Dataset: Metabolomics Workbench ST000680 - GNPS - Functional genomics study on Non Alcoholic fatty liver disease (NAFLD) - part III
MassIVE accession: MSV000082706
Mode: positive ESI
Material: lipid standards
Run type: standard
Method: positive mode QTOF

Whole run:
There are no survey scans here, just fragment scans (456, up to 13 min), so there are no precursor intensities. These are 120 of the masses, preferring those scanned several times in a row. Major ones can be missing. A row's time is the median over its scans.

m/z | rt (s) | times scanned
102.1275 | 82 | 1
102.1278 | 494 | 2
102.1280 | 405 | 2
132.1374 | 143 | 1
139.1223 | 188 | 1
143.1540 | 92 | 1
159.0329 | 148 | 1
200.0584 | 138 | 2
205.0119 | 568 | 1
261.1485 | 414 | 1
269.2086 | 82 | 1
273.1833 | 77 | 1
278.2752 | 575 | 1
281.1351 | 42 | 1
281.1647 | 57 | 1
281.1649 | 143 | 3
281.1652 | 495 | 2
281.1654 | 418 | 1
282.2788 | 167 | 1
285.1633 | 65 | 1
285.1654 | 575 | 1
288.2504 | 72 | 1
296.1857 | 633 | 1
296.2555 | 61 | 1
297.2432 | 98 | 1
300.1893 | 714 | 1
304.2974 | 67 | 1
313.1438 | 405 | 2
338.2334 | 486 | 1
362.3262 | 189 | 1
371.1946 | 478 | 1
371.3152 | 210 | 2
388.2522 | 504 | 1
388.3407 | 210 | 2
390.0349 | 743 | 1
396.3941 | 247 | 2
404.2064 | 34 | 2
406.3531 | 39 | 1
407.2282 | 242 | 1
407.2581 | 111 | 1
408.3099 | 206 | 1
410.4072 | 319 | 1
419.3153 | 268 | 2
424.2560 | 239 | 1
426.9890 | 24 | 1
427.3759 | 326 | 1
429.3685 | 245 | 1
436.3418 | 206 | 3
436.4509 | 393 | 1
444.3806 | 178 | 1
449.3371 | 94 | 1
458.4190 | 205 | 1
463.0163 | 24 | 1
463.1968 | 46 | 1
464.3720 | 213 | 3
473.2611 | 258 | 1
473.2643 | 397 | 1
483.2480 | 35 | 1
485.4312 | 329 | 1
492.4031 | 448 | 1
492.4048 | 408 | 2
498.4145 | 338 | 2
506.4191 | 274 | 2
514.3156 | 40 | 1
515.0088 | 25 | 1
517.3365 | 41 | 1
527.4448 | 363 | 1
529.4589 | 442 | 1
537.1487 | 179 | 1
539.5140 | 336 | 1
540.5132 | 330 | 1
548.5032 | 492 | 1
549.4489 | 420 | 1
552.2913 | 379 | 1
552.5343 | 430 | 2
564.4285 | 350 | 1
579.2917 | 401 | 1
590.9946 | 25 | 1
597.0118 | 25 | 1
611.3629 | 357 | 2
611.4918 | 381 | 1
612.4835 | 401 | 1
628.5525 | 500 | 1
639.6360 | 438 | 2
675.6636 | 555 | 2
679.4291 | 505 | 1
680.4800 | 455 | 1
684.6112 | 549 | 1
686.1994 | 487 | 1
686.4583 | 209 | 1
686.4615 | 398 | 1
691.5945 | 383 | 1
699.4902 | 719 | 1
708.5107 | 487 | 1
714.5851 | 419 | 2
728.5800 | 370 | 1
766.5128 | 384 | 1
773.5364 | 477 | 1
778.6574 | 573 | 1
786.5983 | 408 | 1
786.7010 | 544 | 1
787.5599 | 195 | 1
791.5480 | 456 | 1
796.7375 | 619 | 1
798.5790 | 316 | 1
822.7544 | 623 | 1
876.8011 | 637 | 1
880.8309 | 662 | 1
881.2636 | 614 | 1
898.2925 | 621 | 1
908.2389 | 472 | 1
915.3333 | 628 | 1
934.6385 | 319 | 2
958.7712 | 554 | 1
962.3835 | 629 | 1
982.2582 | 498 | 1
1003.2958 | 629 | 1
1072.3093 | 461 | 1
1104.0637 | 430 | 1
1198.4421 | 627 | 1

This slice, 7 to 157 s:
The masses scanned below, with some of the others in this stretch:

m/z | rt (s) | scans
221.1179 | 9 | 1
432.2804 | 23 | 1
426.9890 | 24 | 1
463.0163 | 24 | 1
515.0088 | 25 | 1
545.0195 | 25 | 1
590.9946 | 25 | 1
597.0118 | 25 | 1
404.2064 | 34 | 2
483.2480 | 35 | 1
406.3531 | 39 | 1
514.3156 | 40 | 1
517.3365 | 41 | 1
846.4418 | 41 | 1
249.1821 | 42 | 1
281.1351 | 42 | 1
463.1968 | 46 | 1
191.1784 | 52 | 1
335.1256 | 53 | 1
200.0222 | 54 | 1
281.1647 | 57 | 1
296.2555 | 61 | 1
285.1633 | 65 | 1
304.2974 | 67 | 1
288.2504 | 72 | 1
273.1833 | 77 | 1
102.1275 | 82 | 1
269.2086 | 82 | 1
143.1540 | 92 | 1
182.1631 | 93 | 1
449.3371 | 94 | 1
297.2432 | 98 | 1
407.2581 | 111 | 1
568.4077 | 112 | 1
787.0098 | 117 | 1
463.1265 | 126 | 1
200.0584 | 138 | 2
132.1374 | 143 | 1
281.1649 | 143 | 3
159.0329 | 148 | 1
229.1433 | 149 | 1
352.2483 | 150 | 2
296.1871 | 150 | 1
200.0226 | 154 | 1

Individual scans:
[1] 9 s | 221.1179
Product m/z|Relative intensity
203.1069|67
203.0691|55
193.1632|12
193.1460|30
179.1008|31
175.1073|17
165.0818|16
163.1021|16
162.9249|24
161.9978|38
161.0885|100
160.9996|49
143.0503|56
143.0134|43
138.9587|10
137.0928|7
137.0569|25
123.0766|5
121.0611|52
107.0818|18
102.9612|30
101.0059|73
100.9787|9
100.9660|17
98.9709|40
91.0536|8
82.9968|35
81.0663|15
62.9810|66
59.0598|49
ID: Precursor loses H2O to 203.1069. Small ions: 91.0536 C7H7+. No formula scored well. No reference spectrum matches.

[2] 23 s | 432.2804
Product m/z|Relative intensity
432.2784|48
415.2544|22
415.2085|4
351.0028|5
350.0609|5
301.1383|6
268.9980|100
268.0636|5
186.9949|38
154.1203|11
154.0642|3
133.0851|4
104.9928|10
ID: Best ion formula, uncertain: C18H42NO10+. The call may need more than this one scan. Much of the strong signal is not assigned to this ion.

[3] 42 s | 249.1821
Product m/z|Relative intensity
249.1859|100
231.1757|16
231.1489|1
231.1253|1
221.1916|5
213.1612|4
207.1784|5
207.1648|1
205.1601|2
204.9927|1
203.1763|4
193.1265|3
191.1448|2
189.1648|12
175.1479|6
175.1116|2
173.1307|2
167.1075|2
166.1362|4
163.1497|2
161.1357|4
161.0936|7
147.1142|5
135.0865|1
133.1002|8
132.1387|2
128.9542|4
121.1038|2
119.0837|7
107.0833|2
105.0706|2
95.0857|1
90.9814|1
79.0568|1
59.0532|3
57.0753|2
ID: Precursor loses 2 H2O to 213.1612, CH2O2 to 203.1763. Small ions: 133.1002 C10H13+, 132.1387 C7H18NO+, 95.0857 C7H11+. No formula scored well. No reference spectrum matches.

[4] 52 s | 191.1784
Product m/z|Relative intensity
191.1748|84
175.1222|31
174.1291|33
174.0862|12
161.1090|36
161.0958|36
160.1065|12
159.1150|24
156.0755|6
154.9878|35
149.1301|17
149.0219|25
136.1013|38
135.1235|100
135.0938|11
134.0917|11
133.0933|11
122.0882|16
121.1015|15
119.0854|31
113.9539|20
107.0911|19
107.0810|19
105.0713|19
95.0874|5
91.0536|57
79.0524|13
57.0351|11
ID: Ion formula C14H23+; adduct and structure open. A better scan would help confirm this.

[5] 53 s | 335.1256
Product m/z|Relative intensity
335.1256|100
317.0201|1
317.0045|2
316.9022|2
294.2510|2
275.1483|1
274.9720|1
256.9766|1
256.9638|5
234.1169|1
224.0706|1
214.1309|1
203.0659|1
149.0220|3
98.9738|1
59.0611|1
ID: Ion formula C19H20NaO4+; adduct and structure open. This ion alone may not settle the call.

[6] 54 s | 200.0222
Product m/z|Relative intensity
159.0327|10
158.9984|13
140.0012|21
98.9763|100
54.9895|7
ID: Reads as calcium adduct ion (CaC6H10NO4+). Confidence 0.80.

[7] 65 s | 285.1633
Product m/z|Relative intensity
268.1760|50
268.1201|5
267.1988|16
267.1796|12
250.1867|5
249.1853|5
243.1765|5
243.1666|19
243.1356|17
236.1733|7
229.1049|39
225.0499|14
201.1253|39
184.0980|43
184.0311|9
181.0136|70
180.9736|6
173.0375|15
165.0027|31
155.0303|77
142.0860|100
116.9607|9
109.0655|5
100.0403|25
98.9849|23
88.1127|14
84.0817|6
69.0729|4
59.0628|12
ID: Small ions: 109.0655 C7H9O+, 88.1127 C5H14N+, 84.0817 C5H10N+. No formula scored well. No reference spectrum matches.

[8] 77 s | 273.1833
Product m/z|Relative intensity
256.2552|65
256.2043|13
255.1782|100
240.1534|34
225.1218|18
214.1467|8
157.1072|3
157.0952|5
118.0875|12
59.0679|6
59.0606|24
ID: Best ion formula, uncertain: C18H25O2+. A better scan would help confirm this.

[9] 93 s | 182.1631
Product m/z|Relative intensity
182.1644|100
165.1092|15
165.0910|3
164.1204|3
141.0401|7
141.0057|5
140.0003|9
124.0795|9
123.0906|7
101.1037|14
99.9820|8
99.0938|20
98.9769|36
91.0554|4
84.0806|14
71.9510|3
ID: Precursor loses C3H9N to 123.0906. Small ions: 84.0806 C5H10N+. No formula scored well. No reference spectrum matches.

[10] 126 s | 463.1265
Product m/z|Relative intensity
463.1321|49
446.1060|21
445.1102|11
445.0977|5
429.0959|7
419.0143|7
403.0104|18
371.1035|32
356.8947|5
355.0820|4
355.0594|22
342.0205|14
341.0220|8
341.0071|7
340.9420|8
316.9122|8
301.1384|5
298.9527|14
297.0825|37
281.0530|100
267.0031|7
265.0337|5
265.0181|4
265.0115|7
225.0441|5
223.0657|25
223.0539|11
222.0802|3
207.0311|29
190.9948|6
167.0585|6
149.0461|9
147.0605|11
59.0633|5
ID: Likely siloxane background ion. A better scan would help confirm this. Confidence 0.74.

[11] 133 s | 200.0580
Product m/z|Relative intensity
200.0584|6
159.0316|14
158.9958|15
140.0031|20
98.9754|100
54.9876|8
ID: Reads as calcium adduct ion (CaC7H14NO3+). Confidence 0.58.

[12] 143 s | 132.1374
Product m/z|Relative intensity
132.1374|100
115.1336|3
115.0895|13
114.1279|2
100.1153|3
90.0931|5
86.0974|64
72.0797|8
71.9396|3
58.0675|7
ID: Best ion formula, uncertain: C7H18NO+. The call may need more than this one scan.

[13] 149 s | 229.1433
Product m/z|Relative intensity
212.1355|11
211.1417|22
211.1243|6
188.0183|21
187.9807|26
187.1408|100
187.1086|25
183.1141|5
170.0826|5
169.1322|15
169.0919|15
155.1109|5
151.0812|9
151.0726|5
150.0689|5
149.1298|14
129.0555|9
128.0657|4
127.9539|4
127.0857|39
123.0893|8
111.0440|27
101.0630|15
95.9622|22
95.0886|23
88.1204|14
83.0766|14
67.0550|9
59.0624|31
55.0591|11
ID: Small ions: 129.0555 C6H9O3+, 67.0550 C5H7+. No formula scored well. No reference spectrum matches.

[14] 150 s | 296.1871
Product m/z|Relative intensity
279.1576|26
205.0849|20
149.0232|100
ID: Best ion formula, uncertain: C16H26NO4+. A better scan would help confirm this. Confidence 0.56.
Candidates for C16H22O4 [M+NH4]+, with the chance of each:
  Dibutyl phthalate, CCCCOC(=O)c1ccccc1C(=O)OCCCC: 0.48
  none of these: 0.52
Peaks:
  149.0232 C8H5O3+
  279.1576 C16H23O4+ loss of NH3

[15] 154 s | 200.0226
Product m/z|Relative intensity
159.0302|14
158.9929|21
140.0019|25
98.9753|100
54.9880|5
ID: Reads as calcium adduct ion (CaC6H10NO4+). Confidence 0.80.

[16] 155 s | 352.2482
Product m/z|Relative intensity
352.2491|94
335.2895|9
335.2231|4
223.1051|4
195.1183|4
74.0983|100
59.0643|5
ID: Ion formula C20H34NO4+; adduct and structure open. A better scan would help confirm this.

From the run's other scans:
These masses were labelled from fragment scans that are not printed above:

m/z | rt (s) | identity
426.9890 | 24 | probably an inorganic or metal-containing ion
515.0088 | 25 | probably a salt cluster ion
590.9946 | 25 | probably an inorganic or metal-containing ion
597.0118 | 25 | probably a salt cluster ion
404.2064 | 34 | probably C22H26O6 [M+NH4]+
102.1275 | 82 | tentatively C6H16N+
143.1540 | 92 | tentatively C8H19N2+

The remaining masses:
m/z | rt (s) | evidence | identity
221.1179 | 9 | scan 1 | unknown
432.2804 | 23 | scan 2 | tentatively C18H42NO10+ (the spectrum may be mixed)
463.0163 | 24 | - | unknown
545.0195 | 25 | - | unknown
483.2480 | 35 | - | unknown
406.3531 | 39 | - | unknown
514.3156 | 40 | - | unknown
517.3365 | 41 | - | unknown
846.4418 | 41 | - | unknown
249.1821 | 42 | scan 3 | unknown
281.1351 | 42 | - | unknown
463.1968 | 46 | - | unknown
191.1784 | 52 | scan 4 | probably C14H23+
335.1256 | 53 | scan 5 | probably C19H20NaO4+
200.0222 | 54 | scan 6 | probably a calcium adduct ion
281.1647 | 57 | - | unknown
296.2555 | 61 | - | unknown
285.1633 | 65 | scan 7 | unknown
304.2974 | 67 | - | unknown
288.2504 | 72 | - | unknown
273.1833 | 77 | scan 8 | tentatively C18H25O2+
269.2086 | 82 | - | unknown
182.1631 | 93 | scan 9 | unknown
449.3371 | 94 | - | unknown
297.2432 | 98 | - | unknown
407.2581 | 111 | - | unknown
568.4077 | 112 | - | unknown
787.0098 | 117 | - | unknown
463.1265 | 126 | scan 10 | probably a siloxane background ion
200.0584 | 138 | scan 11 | probably a calcium adduct ion
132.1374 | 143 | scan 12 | tentatively C7H18NO+
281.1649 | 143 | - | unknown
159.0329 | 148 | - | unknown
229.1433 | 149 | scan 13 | unknown
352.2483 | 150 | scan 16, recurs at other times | probably C20H34NO4+ (perhaps background, or a peak's tail)
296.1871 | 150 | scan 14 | tentatively C16H26NO4+
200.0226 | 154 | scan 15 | probably a calcium adduct ion